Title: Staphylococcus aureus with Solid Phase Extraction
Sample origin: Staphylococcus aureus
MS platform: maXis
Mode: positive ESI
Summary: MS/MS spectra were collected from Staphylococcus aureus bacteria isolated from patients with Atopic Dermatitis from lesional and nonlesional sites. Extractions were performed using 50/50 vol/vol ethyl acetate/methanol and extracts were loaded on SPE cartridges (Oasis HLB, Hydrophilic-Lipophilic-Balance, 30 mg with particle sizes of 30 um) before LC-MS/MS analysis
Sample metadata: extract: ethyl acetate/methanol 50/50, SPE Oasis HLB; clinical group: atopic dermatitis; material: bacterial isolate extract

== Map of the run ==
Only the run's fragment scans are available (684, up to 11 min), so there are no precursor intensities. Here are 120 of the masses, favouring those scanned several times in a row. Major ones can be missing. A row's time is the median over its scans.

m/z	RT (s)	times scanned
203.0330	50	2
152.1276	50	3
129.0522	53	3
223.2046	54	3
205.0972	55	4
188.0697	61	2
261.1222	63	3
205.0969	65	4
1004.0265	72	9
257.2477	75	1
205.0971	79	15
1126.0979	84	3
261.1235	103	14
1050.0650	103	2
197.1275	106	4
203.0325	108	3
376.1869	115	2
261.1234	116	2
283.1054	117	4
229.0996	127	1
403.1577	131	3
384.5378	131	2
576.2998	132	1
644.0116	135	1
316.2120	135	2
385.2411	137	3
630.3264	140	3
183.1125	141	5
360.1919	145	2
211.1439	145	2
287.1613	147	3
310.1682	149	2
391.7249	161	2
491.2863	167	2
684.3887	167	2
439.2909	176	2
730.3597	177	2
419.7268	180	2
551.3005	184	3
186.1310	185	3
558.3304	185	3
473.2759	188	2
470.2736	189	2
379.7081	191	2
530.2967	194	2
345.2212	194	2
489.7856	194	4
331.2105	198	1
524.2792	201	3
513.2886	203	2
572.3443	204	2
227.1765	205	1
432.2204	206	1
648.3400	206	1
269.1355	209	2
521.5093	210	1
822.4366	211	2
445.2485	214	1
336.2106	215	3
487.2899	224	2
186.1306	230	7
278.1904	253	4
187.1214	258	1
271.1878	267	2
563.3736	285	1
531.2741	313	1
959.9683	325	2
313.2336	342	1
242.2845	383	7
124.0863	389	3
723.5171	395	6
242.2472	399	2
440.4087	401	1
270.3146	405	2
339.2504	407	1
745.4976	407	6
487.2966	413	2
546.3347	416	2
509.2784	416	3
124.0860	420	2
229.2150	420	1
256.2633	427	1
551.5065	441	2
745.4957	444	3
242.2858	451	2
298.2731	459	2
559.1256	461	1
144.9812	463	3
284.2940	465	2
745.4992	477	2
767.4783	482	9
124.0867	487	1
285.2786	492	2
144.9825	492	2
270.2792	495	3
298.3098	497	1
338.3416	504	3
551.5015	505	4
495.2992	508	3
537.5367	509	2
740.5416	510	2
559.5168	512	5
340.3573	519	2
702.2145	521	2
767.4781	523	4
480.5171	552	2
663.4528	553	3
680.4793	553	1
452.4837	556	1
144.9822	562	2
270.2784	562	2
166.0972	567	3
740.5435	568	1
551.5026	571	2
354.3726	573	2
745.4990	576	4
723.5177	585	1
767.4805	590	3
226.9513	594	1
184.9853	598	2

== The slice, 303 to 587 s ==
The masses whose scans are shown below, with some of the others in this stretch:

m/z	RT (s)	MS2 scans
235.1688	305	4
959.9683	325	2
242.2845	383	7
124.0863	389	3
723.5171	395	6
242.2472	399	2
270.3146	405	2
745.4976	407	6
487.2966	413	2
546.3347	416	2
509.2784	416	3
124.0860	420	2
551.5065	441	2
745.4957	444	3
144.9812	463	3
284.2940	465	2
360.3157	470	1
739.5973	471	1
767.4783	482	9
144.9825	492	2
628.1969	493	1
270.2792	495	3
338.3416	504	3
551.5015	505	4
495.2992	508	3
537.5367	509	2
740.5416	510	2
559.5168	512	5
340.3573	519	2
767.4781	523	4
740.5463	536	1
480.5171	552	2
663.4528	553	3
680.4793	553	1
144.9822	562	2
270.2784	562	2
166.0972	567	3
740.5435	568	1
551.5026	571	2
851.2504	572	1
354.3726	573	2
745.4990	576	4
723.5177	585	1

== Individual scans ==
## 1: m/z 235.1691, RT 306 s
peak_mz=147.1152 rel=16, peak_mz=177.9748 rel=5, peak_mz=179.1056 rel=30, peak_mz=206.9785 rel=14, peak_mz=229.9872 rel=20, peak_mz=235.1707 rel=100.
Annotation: Composition C15H23O2+; not identified further. Confidence 0.91.
Peak formulas, by exact mass: 235.1707 C15H23O2+ precursor; 179.1056 C11H15O2+; 147.1152 C11H15+

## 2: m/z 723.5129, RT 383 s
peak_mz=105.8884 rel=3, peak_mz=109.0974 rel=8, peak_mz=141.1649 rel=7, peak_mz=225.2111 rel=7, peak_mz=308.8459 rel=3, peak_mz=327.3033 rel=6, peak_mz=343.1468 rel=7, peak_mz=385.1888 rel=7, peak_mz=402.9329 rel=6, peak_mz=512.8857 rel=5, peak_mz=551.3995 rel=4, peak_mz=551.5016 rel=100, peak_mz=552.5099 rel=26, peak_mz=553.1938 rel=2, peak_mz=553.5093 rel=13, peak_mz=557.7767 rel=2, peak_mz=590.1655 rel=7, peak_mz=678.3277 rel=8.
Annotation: Tentative composition C38H76O10P+.
Peak formulas, by exact mass: 551.5016 C35H67O4+; 385.1888 C23H30O3P+; 327.3033 C24H39+; 141.1649 C10H21+

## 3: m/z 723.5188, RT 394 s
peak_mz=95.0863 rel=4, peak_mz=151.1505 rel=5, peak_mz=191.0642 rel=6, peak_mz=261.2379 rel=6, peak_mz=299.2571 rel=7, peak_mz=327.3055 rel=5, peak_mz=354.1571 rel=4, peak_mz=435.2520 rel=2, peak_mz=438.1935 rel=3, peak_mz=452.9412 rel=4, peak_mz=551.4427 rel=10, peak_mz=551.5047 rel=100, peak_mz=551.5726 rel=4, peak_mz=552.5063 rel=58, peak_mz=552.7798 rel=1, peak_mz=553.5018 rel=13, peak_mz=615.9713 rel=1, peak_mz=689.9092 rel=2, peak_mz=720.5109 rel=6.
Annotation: Tentative composition C38H76O10P+.
Peak formulas, by exact mass: 551.5047 C35H67O4+; 551.4427 C30H64O6P+; 327.3055 C24H39+; 299.2571 C18H35O3+; 95.0863 C7H11+

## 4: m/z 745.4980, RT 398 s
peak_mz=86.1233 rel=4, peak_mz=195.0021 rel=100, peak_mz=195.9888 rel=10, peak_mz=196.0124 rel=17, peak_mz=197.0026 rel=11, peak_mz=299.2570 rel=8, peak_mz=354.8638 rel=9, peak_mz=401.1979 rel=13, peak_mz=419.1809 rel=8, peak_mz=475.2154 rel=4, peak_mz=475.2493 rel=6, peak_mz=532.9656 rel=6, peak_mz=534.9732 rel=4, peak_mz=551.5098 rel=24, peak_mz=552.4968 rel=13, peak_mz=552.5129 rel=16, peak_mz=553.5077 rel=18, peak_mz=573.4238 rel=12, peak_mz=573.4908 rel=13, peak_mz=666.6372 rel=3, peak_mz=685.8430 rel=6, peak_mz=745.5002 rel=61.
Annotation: Tentative composition C38H75NaO10P+.
Peak formulas, by exact mass: 745.5002 C38H75NaO10P+ precursor; 573.4908 C37H65O4+; 419.1809 C17H33NaO8P+; 299.2570 C18H35O3+; 195.0021 C3H9NaO6P+

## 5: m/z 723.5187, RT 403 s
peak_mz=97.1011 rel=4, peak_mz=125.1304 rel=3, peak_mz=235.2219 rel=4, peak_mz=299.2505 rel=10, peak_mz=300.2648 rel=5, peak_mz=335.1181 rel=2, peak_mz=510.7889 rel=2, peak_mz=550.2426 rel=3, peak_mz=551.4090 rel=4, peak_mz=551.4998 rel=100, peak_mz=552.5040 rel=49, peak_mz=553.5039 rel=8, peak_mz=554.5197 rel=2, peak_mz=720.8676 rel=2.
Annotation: Tentative composition C38H76O10P+.
Peak formulas, by exact mass: 551.4998 C35H67O4+

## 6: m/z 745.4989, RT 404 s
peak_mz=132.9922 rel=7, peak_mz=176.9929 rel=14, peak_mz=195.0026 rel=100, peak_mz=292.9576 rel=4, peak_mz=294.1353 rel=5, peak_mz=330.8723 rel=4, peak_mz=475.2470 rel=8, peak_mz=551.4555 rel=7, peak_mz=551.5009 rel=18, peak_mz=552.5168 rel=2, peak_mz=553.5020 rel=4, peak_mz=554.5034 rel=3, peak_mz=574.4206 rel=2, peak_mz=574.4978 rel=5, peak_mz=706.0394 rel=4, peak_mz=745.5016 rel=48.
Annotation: Ion C38H75NaO10P+, likely [M+Na]+ of C38H75O10P; structure open. Confidence 0.94. Likely class: Glycerophospholipids.

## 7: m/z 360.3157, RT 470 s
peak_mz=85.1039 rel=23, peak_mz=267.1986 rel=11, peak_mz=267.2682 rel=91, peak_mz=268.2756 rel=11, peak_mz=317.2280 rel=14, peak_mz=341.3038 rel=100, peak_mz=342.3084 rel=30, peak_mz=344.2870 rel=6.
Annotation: Tentative composition C21H43O4+. What was isolated is the M+1 isotope of that ion. Confidence 0.72.

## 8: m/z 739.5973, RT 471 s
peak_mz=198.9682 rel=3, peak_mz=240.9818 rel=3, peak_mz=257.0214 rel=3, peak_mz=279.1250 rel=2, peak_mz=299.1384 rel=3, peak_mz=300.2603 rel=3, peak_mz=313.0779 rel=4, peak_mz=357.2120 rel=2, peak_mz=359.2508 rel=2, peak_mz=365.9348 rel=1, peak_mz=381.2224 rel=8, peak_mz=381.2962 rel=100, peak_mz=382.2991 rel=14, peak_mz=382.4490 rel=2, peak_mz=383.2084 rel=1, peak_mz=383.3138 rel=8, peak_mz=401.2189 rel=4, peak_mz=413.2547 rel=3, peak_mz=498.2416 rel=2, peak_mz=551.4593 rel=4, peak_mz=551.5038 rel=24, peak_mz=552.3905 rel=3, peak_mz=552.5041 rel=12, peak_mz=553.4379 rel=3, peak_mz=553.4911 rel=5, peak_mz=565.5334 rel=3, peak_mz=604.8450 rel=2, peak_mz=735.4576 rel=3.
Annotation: Tentative composition C42H84NaO8+. This scan alone may not settle the call. Confidence 0.81.
Peak formulas, by exact mass: 551.4593 C32H64NaO5+

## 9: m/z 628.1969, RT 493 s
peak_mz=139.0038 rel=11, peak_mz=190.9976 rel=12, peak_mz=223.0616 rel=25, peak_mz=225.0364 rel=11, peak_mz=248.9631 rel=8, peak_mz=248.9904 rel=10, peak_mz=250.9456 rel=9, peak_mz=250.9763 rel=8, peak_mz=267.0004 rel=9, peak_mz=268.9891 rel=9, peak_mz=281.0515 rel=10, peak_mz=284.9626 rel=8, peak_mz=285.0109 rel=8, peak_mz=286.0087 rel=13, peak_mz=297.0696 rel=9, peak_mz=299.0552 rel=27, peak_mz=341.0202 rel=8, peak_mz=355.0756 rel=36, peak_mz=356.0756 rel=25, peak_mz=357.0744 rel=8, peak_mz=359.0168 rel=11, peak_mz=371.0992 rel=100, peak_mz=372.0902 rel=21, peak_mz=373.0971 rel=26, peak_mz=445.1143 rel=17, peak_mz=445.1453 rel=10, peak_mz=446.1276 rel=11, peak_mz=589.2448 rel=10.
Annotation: Formula candidates: C24H39NO16P+, score 0.13. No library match.

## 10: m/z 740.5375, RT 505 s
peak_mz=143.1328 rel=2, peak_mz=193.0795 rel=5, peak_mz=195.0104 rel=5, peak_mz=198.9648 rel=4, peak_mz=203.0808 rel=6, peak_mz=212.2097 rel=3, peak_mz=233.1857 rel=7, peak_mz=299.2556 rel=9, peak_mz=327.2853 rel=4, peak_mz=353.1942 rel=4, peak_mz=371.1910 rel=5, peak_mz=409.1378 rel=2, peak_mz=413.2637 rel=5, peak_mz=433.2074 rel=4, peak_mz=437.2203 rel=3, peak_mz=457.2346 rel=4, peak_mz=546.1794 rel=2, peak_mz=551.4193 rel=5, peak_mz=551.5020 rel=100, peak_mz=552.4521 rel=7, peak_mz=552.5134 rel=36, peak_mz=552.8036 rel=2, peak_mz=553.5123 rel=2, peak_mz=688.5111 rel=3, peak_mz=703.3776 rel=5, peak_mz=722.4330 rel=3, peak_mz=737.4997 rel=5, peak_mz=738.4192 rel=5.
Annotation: Lipid: PG 32:0 (C38H75O10P, [M+NH4]+). Sum composition; the individual chains are not resolved.
Peak formulas, by exact mass: 551.5020 C35H67O4+; 413.2637 C19H42O7P+; 353.1942 C19H29O6+; 327.2853 C20H39O3+; 299.2556 C18H35O3+; 203.0808 C9H16O3P+

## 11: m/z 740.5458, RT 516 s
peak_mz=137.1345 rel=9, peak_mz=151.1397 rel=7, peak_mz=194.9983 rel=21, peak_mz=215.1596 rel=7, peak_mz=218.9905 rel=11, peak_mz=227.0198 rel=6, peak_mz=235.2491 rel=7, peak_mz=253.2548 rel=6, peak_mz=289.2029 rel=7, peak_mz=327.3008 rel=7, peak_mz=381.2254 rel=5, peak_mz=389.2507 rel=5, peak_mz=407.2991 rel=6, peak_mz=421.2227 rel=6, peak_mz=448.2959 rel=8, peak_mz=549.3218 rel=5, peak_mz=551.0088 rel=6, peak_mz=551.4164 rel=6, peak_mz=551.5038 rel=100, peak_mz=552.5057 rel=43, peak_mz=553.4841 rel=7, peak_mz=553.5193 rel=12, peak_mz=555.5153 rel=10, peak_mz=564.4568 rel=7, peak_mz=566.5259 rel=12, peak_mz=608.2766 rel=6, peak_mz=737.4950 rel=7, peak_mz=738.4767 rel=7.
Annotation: phosphatidylglycerol (or its isomer BMP); PG 32:0; C38H75O10P; [M+NH4]+. Only the total of carbons and double bonds is known.
Peak formulas, by exact mass: 553.5193 C35H69O4+; 553.4841 C34H65O5+; 551.5038 C35H67O4+; 421.2227 C16H38O10P+; 407.2991 C21H43O7+; 389.2507 C20H37O7+; 381.2254 C21H33O6+; 327.3008 C24H39+

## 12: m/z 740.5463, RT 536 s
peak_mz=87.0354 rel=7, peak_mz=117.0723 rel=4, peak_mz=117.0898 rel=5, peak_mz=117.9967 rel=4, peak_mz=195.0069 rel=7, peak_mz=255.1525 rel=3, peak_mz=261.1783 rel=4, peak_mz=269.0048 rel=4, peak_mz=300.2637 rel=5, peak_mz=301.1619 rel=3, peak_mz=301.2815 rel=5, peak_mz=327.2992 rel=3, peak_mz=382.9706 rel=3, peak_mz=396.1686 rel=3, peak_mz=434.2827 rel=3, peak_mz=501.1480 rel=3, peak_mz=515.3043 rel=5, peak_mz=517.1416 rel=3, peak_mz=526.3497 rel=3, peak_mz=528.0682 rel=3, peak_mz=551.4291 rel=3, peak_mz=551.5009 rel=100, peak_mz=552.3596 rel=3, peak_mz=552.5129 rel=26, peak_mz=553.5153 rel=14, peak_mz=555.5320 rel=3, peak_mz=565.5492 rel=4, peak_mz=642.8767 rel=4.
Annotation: Tentative composition C38H79NO10P+.
Peak formulas, by exact mass: 553.5153 C35H69O4+; 551.5009 C35H67O4+; 117.0898 C6H13O2+

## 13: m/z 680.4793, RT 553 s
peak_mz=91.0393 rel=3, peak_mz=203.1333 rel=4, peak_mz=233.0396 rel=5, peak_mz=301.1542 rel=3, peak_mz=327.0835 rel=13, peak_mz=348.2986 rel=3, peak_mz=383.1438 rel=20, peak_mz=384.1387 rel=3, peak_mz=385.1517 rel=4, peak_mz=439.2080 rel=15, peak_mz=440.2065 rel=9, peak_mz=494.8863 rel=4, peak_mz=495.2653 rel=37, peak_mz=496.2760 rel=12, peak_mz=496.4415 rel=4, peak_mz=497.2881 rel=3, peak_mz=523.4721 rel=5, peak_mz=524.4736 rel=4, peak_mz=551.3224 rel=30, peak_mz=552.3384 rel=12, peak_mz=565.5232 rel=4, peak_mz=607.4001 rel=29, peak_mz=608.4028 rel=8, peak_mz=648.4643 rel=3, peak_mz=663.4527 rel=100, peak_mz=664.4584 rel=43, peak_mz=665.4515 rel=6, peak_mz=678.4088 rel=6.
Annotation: [M+NH4]+ of C42H63O4P, probably Tris(2,4-di-tert-butylphenyl)phosphate, CC(C)(C)c1ccc(OP(=O)(Oc2ccc(C(C)(C)C)cc2C(C)(C)C)Oc2ccc(C(C)(C)C)cc2C(C)(C)C)c(C(C)(C)C)c1. Confidence 0.78. Likely class: Organic phosphoric acids and derivatives.
Peak formulas, by exact mass: 663.4527 C42H64O4P+; 551.3224 C34H48O4P+; 495.2653 C30H40O4P+
Candidates for C42H63O4P [M+NH4]+, with the chance of each: 0.78 Tris(2,4-di-tert-butylphenyl)phosphate, CC(C)(C)c1ccc(OP(=O)(Oc2ccc(C(C)(C)C)cc2C(C)(C)C)Oc2ccc(C(C)(C)C)cc2C(C)(C)C)c(C(C)(C)C)c1; 0.22 other

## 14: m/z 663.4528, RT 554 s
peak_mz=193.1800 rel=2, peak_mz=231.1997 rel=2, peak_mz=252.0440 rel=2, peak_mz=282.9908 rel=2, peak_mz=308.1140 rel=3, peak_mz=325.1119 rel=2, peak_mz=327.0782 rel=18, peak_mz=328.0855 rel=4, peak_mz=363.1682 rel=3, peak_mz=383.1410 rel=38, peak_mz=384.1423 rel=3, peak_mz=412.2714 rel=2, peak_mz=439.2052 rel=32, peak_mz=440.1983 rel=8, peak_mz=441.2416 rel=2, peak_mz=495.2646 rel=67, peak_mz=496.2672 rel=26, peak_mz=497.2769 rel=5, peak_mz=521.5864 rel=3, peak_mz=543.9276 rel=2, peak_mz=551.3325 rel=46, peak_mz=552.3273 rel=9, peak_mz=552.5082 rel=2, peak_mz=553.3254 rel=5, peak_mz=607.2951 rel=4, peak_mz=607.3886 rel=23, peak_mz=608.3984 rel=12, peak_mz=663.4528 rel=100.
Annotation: Elutes with scan 13, and the two masses fit one molecule, C42H63O4P, as [M+NH4]+ there and [M+H]+ here. Formula C42H63O4P, ion [M+H]+. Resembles Tris(2,4-di-tert-butylphenyl)phosphate (CC(C)(C)c1ccc(OP(=O)(Oc2ccc(C(C)(C)C)cc2C(C)(C)C)Oc2ccc(C(C)(C)C)cc2C(C)(C)C)c(C(C)(C)C)c1) but not peak for peak; possibly an isomer.
Peak formulas, by exact mass: 663.4528 C42H64O4P+ precursor; 607.3886 C38H56O4P+; 551.3325 C34H48O4P+; 497.2769 C30H42O4P+; 495.2646 C30H40O4P+; 439.2052 C26H32O4P+; 383.1410 C22H24O4P+

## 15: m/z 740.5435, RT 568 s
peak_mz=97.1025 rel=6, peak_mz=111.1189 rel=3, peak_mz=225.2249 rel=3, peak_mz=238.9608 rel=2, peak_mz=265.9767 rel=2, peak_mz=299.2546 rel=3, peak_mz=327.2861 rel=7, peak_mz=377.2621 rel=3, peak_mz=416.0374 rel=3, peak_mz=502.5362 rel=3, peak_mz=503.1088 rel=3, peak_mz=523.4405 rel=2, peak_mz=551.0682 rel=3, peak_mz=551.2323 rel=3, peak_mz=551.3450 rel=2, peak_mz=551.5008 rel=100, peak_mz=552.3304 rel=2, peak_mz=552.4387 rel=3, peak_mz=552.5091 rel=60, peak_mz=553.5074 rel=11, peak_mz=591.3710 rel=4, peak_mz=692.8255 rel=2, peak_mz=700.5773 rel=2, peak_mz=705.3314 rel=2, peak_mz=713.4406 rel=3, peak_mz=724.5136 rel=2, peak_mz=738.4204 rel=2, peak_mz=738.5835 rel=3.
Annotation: phosphatidylglycerol (or its isomer BMP); PG 32:0; C38H75O10P; [M+NH4]+.
Peak formulas, by exact mass: 551.5008 C35H67O4+; 327.2861 C20H39O3+; 97.1025 C7H13+

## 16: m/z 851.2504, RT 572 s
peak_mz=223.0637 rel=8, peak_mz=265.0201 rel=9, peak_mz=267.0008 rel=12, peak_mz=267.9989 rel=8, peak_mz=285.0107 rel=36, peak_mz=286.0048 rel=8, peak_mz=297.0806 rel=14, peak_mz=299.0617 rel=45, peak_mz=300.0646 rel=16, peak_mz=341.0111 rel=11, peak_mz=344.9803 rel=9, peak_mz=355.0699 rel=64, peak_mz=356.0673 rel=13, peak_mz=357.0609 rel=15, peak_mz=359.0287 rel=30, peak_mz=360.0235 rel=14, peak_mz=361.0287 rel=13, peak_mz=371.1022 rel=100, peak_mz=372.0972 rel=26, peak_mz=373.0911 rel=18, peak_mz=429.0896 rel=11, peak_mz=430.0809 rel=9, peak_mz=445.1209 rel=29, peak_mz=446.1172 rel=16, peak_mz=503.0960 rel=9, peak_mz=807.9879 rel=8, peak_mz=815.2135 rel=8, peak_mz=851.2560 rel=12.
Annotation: Reads as siloxane background ion. Confidence 0.95.

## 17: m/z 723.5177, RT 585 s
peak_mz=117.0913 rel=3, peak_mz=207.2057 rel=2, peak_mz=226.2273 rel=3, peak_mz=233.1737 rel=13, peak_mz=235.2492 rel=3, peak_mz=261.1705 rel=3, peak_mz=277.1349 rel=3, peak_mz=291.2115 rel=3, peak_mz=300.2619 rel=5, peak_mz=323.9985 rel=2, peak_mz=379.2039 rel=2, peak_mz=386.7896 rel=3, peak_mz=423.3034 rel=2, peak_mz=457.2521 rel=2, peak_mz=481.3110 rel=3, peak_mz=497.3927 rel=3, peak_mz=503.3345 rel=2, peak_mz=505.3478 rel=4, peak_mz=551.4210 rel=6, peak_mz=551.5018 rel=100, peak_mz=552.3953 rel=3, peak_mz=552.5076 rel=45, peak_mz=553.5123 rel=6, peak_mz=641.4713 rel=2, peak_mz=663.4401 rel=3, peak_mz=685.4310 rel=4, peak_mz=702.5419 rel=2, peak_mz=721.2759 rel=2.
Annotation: Tentative composition C38H76O10P+.
Peak formulas, by exact mass: 551.5018 C35H67O4+; 233.1737 C12H25O4+

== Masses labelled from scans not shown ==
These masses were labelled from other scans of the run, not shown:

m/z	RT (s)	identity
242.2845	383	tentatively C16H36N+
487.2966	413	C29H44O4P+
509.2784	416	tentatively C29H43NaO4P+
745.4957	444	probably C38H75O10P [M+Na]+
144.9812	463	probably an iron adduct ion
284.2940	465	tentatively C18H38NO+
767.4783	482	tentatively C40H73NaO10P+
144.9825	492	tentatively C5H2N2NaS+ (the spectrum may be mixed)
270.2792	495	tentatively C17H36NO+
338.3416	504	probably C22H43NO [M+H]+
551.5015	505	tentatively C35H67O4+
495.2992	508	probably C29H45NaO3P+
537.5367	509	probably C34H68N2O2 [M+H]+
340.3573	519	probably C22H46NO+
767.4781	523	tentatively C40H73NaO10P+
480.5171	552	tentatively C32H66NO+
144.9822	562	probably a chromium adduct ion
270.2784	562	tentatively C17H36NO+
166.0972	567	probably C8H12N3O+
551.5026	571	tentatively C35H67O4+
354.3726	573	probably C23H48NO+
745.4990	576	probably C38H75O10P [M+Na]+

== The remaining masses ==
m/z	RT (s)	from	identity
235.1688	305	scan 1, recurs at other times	C15H23O2+ (perhaps background, or a peak's tail)
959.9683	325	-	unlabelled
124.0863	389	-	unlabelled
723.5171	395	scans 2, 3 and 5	tentatively C38H76O10P+
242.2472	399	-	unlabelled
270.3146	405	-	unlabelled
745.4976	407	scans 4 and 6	probably C38H75O10P [M+Na]+
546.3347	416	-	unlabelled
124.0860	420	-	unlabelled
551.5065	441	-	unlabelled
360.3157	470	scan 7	perhaps an isotope peak of C21H43O4+
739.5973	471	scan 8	tentatively C42H84NaO8+
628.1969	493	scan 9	unlabelled
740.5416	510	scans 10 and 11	PG 32:0 or its isomer BMP, C38H75O10P [M+NH4]+
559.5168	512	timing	probably [M+Na]+ of the molecule that gives 537.5367 (C34H68N2O2)
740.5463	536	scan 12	tentatively C38H79NO10P+
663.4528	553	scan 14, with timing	probably [M+H]+ of the molecule that gives 680.4793 (likely Tris(2,4-di-tert-butylphenyl)phosphate), usually a lab contaminant
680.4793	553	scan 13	likely Tris(2,4-di-tert-butylphenyl)phosphate, C42H63O4P [M+NH4]+, usually a lab contaminant
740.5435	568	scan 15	PG 32:0 or its isomer BMP, C38H75O10P [M+NH4]+
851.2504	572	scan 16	probably a siloxane background ion
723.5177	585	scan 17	tentatively C38H76O10P+

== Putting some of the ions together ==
- At 509 s, 2 masses probably come from one molecule, C34H68N2O2: 537.5367 [M+H]+ and 559.5168 [M+Na]+.
- At 553 s, 2 masses probably come from one molecule, likely Tris(2,4-di-tert-butylphenyl)phosphate (C42H63O4P), usually a lab contaminant: 680.4793 [M+NH4]+ and 663.4528 [M+H]+.